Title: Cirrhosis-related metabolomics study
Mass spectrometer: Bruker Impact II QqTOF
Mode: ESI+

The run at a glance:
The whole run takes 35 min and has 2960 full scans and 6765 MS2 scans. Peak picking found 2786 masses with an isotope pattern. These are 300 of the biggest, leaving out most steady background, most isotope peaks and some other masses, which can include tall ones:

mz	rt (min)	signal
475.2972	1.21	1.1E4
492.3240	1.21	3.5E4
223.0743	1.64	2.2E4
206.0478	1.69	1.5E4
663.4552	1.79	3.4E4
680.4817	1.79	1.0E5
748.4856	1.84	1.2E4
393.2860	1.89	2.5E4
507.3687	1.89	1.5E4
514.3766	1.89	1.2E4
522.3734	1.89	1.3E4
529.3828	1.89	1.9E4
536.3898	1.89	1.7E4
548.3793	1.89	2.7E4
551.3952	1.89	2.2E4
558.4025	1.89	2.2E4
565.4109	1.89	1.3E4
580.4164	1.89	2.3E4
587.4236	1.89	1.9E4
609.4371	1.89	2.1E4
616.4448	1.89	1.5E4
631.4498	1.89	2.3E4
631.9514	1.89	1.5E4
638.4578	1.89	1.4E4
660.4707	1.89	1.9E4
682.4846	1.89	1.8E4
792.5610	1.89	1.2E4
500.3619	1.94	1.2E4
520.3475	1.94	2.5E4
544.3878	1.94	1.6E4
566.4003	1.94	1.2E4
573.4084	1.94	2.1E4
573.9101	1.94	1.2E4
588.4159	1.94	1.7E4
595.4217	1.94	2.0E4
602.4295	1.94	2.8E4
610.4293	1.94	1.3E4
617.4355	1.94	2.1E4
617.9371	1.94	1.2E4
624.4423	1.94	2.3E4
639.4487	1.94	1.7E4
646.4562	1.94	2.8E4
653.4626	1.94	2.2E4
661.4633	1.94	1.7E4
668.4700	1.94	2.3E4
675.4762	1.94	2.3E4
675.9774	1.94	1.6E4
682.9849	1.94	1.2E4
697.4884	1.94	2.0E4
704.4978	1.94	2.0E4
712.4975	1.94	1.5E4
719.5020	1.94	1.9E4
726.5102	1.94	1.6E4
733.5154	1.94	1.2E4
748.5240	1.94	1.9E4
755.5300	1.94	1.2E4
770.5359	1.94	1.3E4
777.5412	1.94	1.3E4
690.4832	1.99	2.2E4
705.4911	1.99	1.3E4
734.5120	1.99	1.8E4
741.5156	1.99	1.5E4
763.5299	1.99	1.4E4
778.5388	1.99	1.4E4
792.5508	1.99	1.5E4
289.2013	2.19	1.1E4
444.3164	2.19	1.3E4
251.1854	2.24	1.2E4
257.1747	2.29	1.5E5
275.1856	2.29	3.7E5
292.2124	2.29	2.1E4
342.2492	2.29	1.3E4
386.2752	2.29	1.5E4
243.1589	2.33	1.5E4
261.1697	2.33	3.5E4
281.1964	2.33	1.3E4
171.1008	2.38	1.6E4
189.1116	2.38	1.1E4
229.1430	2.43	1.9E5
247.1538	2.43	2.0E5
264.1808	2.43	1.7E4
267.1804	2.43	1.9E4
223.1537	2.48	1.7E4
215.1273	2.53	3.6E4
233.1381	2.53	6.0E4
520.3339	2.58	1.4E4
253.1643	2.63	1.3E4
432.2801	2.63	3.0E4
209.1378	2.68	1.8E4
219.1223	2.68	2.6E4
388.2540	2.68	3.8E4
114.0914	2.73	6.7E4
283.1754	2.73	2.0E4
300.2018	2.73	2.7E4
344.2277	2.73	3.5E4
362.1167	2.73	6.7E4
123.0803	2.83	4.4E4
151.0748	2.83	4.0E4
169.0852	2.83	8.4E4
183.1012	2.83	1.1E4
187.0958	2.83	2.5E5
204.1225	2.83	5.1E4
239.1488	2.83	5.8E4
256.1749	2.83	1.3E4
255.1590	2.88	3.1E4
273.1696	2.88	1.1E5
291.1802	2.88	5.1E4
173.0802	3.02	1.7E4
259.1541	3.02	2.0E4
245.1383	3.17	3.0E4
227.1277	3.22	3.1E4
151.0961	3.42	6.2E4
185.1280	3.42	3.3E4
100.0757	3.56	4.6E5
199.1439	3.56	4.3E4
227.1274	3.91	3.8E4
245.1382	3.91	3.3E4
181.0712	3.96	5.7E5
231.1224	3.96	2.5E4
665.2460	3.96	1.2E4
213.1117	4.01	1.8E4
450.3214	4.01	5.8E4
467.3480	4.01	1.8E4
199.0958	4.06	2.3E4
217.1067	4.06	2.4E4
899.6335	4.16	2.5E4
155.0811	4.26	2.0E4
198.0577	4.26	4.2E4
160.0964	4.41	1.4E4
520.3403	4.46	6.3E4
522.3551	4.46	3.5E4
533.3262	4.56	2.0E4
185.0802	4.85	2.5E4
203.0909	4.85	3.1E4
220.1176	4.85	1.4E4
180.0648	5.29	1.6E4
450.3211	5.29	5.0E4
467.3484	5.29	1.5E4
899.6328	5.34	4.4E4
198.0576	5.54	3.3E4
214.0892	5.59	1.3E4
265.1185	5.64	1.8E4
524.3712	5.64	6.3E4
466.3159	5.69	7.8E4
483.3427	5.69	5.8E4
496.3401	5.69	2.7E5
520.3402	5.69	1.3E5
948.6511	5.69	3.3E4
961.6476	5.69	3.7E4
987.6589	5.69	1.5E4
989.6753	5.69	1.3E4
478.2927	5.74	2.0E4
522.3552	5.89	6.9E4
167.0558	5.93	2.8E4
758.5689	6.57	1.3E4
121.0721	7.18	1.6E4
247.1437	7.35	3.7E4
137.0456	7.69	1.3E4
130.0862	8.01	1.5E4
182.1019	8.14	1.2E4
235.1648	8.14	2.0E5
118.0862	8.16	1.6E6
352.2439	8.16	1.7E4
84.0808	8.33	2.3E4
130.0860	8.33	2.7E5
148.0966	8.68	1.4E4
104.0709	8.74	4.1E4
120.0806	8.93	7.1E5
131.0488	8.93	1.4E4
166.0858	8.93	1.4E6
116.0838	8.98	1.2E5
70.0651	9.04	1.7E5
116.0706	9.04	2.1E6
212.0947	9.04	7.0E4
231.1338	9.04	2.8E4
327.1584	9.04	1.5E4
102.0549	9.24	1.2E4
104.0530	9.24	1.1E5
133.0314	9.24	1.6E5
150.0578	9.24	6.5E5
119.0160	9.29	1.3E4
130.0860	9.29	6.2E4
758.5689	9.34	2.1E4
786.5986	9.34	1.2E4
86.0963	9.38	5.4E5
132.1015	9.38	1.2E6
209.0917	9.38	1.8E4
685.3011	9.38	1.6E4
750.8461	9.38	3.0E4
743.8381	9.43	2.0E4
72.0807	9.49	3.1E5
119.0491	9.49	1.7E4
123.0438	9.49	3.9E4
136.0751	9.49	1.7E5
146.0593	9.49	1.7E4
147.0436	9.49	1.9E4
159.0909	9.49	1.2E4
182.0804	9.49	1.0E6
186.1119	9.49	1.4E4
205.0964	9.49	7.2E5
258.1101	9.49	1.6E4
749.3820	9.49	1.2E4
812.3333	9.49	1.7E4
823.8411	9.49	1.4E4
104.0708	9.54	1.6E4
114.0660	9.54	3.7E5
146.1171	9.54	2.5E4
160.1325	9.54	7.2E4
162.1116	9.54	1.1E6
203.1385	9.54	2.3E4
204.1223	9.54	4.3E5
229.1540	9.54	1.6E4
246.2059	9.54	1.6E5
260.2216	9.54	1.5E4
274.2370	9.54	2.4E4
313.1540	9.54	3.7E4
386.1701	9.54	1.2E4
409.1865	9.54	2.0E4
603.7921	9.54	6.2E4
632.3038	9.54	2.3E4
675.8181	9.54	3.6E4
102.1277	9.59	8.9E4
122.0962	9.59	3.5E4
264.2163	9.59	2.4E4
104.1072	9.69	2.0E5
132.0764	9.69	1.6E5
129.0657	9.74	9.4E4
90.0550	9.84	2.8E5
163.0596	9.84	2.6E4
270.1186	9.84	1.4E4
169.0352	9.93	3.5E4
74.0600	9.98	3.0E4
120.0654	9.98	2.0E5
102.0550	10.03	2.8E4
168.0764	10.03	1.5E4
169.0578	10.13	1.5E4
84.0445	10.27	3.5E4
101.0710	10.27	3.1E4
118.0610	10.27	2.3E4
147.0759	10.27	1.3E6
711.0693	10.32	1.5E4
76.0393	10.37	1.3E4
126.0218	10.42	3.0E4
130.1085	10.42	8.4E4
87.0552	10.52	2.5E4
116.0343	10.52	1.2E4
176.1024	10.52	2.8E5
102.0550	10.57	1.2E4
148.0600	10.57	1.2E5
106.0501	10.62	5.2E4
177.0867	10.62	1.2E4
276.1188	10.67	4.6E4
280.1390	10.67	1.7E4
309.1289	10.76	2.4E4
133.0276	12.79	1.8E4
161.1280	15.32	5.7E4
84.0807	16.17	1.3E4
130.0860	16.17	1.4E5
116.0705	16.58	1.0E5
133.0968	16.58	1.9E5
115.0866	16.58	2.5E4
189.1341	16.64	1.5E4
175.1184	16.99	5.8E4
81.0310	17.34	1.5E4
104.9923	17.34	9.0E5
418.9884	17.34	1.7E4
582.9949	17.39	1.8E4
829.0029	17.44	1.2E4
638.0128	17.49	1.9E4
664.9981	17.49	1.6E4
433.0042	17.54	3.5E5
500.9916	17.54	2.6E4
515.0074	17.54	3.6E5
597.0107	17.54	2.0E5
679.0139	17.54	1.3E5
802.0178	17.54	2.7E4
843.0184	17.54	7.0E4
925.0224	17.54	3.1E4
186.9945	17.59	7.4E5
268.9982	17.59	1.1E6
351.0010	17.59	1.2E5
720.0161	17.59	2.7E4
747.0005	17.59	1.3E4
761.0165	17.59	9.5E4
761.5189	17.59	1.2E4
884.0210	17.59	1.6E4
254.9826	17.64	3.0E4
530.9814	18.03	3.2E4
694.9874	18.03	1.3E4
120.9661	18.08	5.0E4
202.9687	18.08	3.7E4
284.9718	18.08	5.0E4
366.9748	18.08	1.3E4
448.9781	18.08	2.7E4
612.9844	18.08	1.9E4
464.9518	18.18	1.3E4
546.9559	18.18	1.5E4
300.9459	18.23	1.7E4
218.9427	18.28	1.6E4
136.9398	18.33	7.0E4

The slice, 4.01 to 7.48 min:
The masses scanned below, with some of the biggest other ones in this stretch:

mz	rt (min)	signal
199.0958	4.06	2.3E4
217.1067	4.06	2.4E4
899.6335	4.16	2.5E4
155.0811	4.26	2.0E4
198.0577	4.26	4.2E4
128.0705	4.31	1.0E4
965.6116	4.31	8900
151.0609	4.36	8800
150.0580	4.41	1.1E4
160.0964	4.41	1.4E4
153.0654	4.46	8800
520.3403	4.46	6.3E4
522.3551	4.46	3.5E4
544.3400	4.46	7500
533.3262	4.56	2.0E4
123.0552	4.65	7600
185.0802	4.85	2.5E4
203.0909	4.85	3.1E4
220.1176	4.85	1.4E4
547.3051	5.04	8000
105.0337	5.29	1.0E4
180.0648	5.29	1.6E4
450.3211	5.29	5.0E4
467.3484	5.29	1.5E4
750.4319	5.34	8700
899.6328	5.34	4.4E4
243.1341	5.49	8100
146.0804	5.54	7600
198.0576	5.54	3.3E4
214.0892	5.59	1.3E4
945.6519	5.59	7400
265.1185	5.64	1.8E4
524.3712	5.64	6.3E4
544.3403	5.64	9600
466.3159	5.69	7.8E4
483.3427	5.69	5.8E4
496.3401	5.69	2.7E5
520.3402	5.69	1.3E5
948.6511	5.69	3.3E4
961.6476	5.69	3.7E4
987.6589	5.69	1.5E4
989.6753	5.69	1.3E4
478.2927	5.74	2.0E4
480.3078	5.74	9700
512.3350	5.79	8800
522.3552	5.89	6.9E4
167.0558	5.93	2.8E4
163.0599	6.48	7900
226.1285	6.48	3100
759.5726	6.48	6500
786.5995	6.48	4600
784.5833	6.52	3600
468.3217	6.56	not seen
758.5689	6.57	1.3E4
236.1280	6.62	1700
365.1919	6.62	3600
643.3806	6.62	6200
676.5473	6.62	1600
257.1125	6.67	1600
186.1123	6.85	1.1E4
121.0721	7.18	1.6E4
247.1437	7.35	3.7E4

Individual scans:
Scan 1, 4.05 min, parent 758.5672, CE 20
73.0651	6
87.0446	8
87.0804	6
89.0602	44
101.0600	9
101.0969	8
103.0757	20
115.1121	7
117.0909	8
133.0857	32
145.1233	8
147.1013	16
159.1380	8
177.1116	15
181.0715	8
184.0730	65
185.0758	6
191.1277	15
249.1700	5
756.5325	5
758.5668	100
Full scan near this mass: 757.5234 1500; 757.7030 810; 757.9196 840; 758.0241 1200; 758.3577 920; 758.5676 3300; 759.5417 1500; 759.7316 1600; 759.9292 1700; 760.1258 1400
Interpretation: Likely formula C42H80NO8P ([M+H]+, ion C42H81NO8P+). Confidence 0.89. Likely class: Glycerophospholipids. The spectrum may be mixed.
Fragment ions: 73.0651 C4H9O+; 87.0446 C4H7O2+; 87.0804 C5H11O+; 101.0600 C5H9O2+; 101.0969 C6H13O+; 103.0757 C5H11O2+; 115.1121 C7H15O+; 117.0909 C6H13O2+; 145.1233 C8H17O2+; 147.1013 C7H15O3+; 159.1380 C9H19O2+; 184.0730 C5H15NO4P+; 191.1277 C9H19O4+; 249.1700 C12H25O5+; 758.5668 C42H81NO8P+ precursor

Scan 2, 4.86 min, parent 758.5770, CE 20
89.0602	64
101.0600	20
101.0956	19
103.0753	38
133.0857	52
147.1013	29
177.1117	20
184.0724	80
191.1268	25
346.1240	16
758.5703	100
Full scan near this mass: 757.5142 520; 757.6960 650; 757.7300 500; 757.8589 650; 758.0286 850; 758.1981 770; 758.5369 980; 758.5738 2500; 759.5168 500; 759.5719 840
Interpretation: Ion formula probably C42H81NO8P+. A better scan would help confirm this. Confidence 0.63. The spectrum may be mixed.
Fragment ions: 101.0600 C5H9O2+; 101.0956 C6H13O+; 103.0753 C5H11O2+; 147.1013 C7H15O3+; 184.0724 C5H15NO4P+; 191.1268 C9H19O4+; 758.5703 C42H81NO8P+ precursor

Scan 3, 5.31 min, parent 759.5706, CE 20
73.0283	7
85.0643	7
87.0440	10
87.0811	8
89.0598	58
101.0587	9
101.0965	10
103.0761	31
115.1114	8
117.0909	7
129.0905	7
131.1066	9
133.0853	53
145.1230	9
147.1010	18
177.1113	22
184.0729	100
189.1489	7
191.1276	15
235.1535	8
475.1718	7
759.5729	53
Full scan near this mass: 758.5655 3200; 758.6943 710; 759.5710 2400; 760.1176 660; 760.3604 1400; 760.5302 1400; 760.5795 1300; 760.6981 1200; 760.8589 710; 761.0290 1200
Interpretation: A weak lead: PC 34:2, C42H80NO8P, [M+H]+. What was isolated is the M+1 isotope of that ion. Confidence 0.60. The spectrum may be mixed.

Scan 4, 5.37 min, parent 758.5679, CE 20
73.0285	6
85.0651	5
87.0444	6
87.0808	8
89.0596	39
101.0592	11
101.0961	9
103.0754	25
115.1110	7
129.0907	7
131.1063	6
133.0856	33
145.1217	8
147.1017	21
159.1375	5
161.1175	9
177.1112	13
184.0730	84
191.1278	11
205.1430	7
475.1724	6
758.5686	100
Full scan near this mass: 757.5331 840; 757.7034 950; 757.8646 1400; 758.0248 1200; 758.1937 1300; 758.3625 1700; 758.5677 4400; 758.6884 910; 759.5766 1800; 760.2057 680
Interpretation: Likely formula C42H80NO8P ([M+H]+, ion C42H81NO8P+). Confidence 0.90. Likely class: Glycerophospholipids. The spectrum may be mixed.
Fragment ions: 73.0285 C3H5O2+; 85.0651 C5H9O+; 87.0444 C4H7O2+; 87.0808 C5H11O+; 101.0592 C5H9O2+; 101.0961 C6H13O+; 103.0754 C5H11O2+; 115.1110 C7H15O+; 129.0907 C7H13O2+; 131.1063 C7H15O2+; 145.1217 C8H17O2+; 147.1017 C7H15O3+; 159.1375 C9H19O2+; 161.1175 C8H17O3+; 184.0730 C5H15NO4P+; 191.1278 C9H19O4+; 205.1430 C10H21O4+; 758.5686 C42H81NO8P+ precursor

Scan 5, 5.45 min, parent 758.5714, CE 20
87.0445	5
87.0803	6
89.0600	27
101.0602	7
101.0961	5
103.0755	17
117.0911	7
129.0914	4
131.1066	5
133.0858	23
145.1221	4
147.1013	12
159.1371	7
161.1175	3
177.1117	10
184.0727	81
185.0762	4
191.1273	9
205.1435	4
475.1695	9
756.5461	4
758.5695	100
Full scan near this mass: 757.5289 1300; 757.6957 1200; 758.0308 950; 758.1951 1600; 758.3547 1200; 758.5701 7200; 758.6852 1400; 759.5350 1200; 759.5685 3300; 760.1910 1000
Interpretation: Likely formula C42H80NO8P ([M+H]+, ion C42H81NO8P+). Confidence 0.90. Likely class: Glycerophospholipids.
Fragment ions: 87.0445 C4H7O2+; 87.0803 C5H11O+; 101.0602 C5H9O2+; 101.0961 C6H13O+; 103.0755 C5H11O2+; 117.0911 C6H13O2+; 129.0914 C7H13O2+; 131.1066 C7H15O2+; 145.1221 C8H17O2+; 147.1013 C7H15O3+; 159.1371 C9H19O2+; 184.0727 C5H15NO4P+; 191.1273 C9H19O4+; 205.1435 C10H21O4+; 758.5695 C42H81NO8P+ precursor

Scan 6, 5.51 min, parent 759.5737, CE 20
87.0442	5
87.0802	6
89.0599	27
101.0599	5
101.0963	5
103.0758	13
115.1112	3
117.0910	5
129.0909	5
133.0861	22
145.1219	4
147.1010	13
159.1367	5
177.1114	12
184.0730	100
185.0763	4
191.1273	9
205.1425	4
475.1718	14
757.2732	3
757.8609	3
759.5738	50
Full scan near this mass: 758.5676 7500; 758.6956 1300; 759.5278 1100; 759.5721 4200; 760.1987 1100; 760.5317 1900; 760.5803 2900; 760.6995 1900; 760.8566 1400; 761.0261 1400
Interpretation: Likely the lipid PC 34:2 (C42H80NO8P, [M+H]+). What was isolated is the M+1 isotope of that ion. Confidence 0.88. The spectrum may be mixed.

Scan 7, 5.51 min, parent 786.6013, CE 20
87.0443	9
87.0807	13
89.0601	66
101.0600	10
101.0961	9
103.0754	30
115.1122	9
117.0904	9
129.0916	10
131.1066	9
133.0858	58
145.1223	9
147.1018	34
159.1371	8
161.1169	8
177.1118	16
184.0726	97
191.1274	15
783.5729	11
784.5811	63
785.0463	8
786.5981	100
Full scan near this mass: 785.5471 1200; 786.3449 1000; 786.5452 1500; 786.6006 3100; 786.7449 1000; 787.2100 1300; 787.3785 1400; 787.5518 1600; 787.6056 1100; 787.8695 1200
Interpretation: Ion formula probably C44H85NO8P+. Confidence 0.61. The spectrum may be mixed.
Fragment ions: 87.0443 C4H7O2+; 87.0807 C5H11O+; 101.0600 C5H9O2+; 101.0961 C6H13O+; 103.0754 C5H11O2+; 115.1122 C7H15O+; 117.0904 C6H13O2+; 129.0916 C7H13O2+; 131.1066 C7H15O2+; 145.1223 C8H17O2+; 147.1018 C7H15O3+; 159.1371 C9H19O2+; 161.1169 C8H17O3+; 184.0726 C5H15NO4P+; 191.1274 C9H19O4+; 786.5981 C44H85NO8P+ precursor

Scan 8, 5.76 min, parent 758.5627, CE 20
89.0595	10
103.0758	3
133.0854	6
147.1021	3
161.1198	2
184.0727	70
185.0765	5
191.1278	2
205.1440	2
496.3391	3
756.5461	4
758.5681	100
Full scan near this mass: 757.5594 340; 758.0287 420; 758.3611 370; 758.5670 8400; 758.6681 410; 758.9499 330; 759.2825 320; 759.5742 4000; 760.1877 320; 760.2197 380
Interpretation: Lipid PC 34:2 (C42H80NO8P, [M+H]+); chains and positions are not fixed. Confidence 0.93.
Fragment ions: 103.0758 C5H11O2+; 184.0727 C5H15NO4P+; 758.5681 C42H81NO8P+ precursor

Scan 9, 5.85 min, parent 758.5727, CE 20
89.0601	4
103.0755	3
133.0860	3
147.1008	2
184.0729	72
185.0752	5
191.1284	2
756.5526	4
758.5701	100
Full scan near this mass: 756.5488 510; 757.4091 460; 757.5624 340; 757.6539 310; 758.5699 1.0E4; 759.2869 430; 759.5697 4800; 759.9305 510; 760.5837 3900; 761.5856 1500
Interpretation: Lipid PC 34:2 (C42H80NO8P, [M+H]+); chains and positions are not fixed. Confidence 0.95.
Fragment ions: 103.0755 C5H11O2+; 184.0729 C5H15NO4P+; 758.5701 C42H81NO8P+ precursor

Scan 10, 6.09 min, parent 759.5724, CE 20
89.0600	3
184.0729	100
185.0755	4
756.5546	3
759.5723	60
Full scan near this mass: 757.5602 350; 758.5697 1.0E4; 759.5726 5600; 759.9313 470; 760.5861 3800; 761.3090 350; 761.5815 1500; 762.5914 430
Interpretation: Ion formula probably C42H81NO8P+. Confidence 0.88. Likely class: Glycerophospholipids. What was isolated is the M+1 isotope of that ion.

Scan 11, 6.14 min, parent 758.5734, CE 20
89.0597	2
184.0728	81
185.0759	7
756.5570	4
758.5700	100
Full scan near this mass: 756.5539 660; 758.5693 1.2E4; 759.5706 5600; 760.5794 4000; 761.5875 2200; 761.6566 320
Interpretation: Lipid PC 34:2 (C42H80NO8P, [M+H]+); chains and positions are not fixed. Confidence 0.96.
Fragment ions: 184.0728 C5H15NO4P+; 758.5700 C42H81NO8P+ precursor

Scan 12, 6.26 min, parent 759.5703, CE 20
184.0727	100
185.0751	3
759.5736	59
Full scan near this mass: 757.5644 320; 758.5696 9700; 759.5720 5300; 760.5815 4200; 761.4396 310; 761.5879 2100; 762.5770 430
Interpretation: Likely the lipid PC 34:2 (C42H80NO8P, [M+H]+). What was isolated is the M+1 isotope of that ion. Confidence 0.85.

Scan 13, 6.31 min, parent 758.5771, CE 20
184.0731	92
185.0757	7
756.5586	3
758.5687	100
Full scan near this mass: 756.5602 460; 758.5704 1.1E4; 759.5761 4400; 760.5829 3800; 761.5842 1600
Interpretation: Lipid PC 34:2 (C42H80NO8P, [M+H]+); chains and positions are not fixed. Confidence 0.96.
Fragment ions: 184.0731 C5H15NO4P+; 758.5687 C42H81NO8P+ precursor

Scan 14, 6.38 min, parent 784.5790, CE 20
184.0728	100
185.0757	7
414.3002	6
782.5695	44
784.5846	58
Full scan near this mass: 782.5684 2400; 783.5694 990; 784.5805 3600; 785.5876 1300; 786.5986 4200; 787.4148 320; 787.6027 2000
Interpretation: Ion formula probably C44H83NO8P+. Confidence 0.68.
Fragment ions: 184.0728 C5H15NO4P+; 784.5846 C44H83NO8P+ precursor

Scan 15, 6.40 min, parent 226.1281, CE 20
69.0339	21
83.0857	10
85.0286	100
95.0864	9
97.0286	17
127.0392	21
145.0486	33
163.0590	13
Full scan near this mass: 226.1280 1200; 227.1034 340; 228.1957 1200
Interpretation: Tentatively Eleutheroside C, CCOC1OC(CO)C(O)C(O)C1O or a related isomer (C8H16O6, [M+NH4]+). Confidence 0.60. Likely class: Organooxygen compounds.
Fragment ions: 69.0339 C4H5O+; 83.0857 C6H11+; 85.0286 C4H5O2+; 95.0864 C7H11+; 97.0286 C5H5O2+; 127.0392 C6H7O3+; 145.0486 C6H9O4+; 163.0590 C6H11O5+

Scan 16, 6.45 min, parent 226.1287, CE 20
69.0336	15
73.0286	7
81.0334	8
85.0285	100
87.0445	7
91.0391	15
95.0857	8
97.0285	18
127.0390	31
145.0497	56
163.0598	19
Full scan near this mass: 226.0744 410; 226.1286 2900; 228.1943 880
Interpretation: Tentatively Eleutheroside C, CCOC1OC(CO)C(O)C(O)C1O or a related isomer (C8H16O6, [M+NH4]+). Confidence 0.62. Likely class: Organooxygen compounds.
Fragment ions: 69.0336 C4H5O+; 73.0286 C3H5O2+; 81.0334 C5H5O+; 85.0285 C4H5O2+; 87.0445 C4H7O2+; 91.0391 C3H7O3+; 95.0857 C7H11+; 97.0285 C5H5O2+; 127.0390 C6H7O3+; 145.0497 C6H9O4+; 163.0598 C6H11O5+

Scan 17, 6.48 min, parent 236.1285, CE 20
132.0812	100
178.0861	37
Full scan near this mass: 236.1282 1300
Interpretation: Likely formula C13H17NO3 ([M+H]+, ion C13H18NO3+). Confidence 0.99. Likely class: Carboxylic acids and derivatives.
Structure candidates for C13H17NO3 [M+H]+, most likely first: 50% 2-(3-oxobutylamino)-3-phenylpropanoic acid, CC(=O)CCNC(Cc1ccccc1)C(=O)O; 50% something else
Fragment ions: 132.0812 C9H10N+; 178.0861 C10H12NO2+ (C3H6O lost)

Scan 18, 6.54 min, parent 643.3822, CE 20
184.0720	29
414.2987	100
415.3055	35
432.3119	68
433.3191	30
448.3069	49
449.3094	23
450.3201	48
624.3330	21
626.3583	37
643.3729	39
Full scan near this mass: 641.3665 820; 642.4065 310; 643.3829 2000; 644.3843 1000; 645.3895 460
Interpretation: Likely formula C32H51NO11 ([M+NH4]+, ion C32H55N2O11+). Confidence 0.88. Likely class: Steroids and steroid derivatives. A better scan would help confirm this.
Structure candidates for C32H51NO11 [M+NH4]+, most likely first: 40% Glycochenodeoxycholic acid 3-glucuronide, CC(CCC(=O)NCC(=O)O)C1CCC2C3C(O)CC4CC(OC5OC(C(=O)O)C(O)C(O)C5O)CCC4(C)C3CCC12C; 3% CC(CCC(=O)NCC(=O)O)C1CCC2C3CCC4CC(OC5OC(C(=O)O)C(O)C(O)C5O)CCC4(C)C3CC(O)C12C (in silico); 57% something else
Fragment ions: 414.2987 C26H40NO3+; 415.3055 C23H43O6+; 432.3119 C26H42NO4+; 448.3069 C26H42NO5+; 450.3201 C26H44NO5+; 626.3583 C32H52NO11+ (NH3 lost); 643.3729 C32H55N2O11+ precursor

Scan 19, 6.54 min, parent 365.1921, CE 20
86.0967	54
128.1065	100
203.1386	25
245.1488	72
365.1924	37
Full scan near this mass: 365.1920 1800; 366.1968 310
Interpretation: Likely formula C15H28N2O8 ([M+H]+, ion C15H29N2O8+). Confidence 0.91.
Fragment ions: 86.0967 C5H12N+; 128.1065 C7H14NO+; 203.1386 C9H19N2O3+; 245.1488 C11H21N2O4+; 365.1924 C15H29N2O8+ precursor

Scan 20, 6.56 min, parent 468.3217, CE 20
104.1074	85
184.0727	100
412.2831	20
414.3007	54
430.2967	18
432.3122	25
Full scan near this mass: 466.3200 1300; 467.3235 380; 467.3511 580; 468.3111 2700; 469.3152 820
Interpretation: Ion formula probably C23H51NO4PS+. A better scan would help confirm this. Confidence 0.70.
Structure candidates, most likely first: 11% CCCCCCCCCCCCCCCCSCCOP(=O)([O-])OCC[N+](C)(C)C as [M+H]+; 3% CCCCCCCCCCCCCCCSCCCOP(=O)(O)OCC[N+](C)(C)C as [M+H]+; 86% something else
Fragment ions: 104.1074 C5H14NO+; 184.0727 C5H15NO4P+

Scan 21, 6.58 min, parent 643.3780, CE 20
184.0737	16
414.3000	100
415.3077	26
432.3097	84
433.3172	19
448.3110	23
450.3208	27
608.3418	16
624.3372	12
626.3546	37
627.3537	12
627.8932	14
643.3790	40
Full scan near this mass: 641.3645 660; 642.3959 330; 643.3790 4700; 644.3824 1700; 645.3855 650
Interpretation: Likely formula C32H51NO11 ([M+NH4]+, ion C32H55N2O11+). Confidence 0.92. Likely class: Steroids and steroid derivatives.
Structure candidates for C32H51NO11 [M+NH4]+, most likely first: 50% Glycochenodeoxycholic acid 3-glucuronide, CC(CCC(=O)NCC(=O)O)C1CCC2C3C(O)CC4CC(OC5OC(C(=O)O)C(O)C(O)C5O)CCC4(C)C3CCC12C; 3% CC(CCC(=O)NCC(=O)O)C1CCC2C3CCC4CC(OC5OC(C(=O)O)C(O)C(O)C5O)CCC4(C)C3CC(O)C12C (in silico); 47% something else
Fragment ions: 414.3000 C26H40NO3+; 432.3097 C26H42NO4+; 448.3110 C26H42NO5+; 450.3208 C26H44NO5+; 608.3418 C32H50NO10+ (H2O + NH3 lost); 626.3546 C32H52NO11+ (NH3 lost); 627.3537 C31H51N2O11+ (CH4 lost); 643.3790 C32H55N2O11+ precursor

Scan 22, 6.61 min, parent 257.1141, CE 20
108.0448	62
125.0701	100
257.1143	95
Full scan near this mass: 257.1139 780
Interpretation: Likely formula C11H16N2O5 ([M+H]+, ion C11H17N2O5+). A better scan would help confirm this. Confidence 0.91.
Structure candidates for C11H16N2O5 [M+H]+, most likely first: 42% 1-(beta-Ribofuranosyl)-1,4-dihydronicotinamide, NC(=O)C1=CN(C2OC(CO)C(O)C2O)C=CC1; 3% O=C(NC1OC(CO)C(O)C1O)C1C=CC=NC1; 55% something else
Fragment ions: 108.0448 C6H6NO+; 125.0701 C6H9N2O+; 257.1143 C11H17N2O5+ precursor

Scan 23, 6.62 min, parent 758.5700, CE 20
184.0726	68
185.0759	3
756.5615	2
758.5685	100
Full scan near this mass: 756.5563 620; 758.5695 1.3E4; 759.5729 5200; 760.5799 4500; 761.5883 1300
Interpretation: Lipid PC 34:2 (C42H80NO8P, [M+H]+); chains and positions are not fixed. Confidence 0.97.
Fragment ions: 184.0726 C5H15NO4P+

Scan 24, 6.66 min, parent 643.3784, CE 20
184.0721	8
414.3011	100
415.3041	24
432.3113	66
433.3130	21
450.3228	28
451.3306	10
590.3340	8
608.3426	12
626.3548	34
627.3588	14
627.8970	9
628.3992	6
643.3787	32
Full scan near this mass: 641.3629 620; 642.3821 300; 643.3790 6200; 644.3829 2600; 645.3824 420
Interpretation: Likely formula C32H51NO11 ([M+NH4]+, ion C32H55N2O11+). Confidence 0.94. Likely class: Steroids and steroid derivatives.
Structure candidates for C32H51NO11 [M+NH4]+, most likely first: 50% Glycochenodeoxycholic acid 3-glucuronide, CC(CCC(=O)NCC(=O)O)C1CCC2C3C(O)CC4CC(OC5OC(C(=O)O)C(O)C(O)C5O)CCC4(C)C3CCC12C; 3% CC(CCC(=O)NCC(=O)O)C1CCC2C3CCC4CC(OC5OC(C(=O)O)C(O)C(O)C5O)CCC4(C)C3CC(O)C12C (in silico); 47% something else
Fragment ions: 414.3011 C26H40NO3+; 432.3113 C26H42NO4+; 450.3228 C26H44NO5+; 590.3340 C32H48NO9+ (2 H2O + NH3 lost); 608.3426 C32H50NO10+ (H2O + NH3 lost); 626.3548 C32H52NO11+ (NH3 lost); 643.3787 C32H55N2O11+ precursor

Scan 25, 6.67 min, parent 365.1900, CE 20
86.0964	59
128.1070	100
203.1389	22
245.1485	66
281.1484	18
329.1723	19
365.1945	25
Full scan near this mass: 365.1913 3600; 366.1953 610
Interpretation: Likely formula C15H28N2O8 ([M+H]+, ion C15H29N2O8+). Confidence 0.72.
Fragment ions: 86.0964 C5H12N+; 128.1070 C7H14NO+; 203.1389 C9H19N2O3+; 245.1485 C11H21N2O4+; 281.1484 C14H21N2O4+; 329.1723 C15H25N2O6+ (2 H2O lost); 365.1945 C15H29N2O8+ precursor

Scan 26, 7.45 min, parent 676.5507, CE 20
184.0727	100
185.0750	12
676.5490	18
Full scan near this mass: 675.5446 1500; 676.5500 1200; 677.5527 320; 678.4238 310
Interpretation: A weak lead: SM 32:1;O2, C37H75N2O6P, [M+H]+. What was isolated is the M+1 isotope of that ion. Confidence 0.61.

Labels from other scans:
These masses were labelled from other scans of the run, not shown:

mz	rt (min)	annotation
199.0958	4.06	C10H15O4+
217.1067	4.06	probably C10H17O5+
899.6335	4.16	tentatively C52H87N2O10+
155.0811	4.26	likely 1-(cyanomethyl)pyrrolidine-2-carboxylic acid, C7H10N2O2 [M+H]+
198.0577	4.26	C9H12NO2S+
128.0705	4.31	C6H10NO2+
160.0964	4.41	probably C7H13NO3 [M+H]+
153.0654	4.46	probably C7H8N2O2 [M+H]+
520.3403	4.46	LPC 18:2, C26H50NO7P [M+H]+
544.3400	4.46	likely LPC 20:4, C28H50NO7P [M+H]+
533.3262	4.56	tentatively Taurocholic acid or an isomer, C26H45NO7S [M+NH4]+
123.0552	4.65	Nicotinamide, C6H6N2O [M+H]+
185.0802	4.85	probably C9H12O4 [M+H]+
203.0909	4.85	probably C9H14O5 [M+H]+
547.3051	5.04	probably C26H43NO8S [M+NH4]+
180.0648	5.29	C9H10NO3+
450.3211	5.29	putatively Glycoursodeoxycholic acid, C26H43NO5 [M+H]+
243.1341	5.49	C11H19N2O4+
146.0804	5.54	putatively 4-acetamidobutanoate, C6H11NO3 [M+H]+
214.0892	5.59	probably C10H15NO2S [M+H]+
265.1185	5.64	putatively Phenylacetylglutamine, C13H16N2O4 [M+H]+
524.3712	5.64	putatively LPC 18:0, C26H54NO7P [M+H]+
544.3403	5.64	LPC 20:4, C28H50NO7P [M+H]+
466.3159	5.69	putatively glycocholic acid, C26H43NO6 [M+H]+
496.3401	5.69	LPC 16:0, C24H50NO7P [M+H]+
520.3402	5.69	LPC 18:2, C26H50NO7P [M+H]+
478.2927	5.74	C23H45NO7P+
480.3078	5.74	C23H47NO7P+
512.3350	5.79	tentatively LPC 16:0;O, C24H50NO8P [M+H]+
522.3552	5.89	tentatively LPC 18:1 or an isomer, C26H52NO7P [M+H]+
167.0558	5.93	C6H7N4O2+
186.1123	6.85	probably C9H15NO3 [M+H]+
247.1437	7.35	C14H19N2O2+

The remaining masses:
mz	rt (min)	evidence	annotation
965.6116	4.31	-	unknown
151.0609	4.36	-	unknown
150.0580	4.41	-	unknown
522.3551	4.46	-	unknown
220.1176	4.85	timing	probably [M+NH4]+ of the molecule that gives 203.0909 (C9H14O5)
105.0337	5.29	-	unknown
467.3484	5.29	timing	probably [M+NH4]+ of the molecule that gives 450.3211 (putatively Glycoursodeoxycholic acid)
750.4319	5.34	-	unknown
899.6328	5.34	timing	probably [2M+H]+ of the molecule that gives 450.3211 (putatively Glycoursodeoxycholic acid)
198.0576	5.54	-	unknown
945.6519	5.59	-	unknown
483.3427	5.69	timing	probably [M+NH4]+ of the molecule that gives 466.3159 (putatively glycocholic acid)
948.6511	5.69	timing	probably [2M+NH4]+ of the molecule that gives 466.3159 (putatively glycocholic acid)
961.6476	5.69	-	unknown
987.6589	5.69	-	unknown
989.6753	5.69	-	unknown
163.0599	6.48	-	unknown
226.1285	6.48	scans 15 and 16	tentatively Eleutheroside C or an isomer, C8H16O6 [M+NH4]+
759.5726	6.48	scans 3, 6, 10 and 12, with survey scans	probably an isotope peak of 758.5689
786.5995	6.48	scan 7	tentatively C44H85NO8P+ (the spectrum may be mixed)
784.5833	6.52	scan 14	tentatively C44H83NO8P+
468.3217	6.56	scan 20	tentatively C23H51NO4PS+ (not in the survey scan, so doubtful)
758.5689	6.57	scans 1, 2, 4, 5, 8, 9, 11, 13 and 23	PC 34:2, C42H80NO8P [M+H]+
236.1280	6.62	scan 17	probably C13H17NO3 [M+H]+
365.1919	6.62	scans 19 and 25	probably C15H28N2O8 [M+H]+
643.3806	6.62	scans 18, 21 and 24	probably C32H51NO11 [M+NH4]+
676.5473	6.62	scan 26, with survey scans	probably an isotope peak of 675.5446
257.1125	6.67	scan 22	probably C11H16N2O5 [M+H]+
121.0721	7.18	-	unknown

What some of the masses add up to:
- At 4.85 min, 2 masses probably come from one molecule, C9H14O5: 203.0909 [M+H]+ and 220.1176 [M+NH4]+.
- At 5.29 min, 3 masses probably come from one molecule, putatively Glycoursodeoxycholic acid (C26H43NO5): 450.3211 [M+H]+, 467.3484 [M+NH4]+ and 899.6328 [2M+H]+.
- At 5.69 min, 3 masses probably come from one molecule, putatively glycocholic acid (C26H43NO6): 466.3159 [M+H]+, 483.3427 [M+NH4]+ and 948.6511 [2M+NH4]+.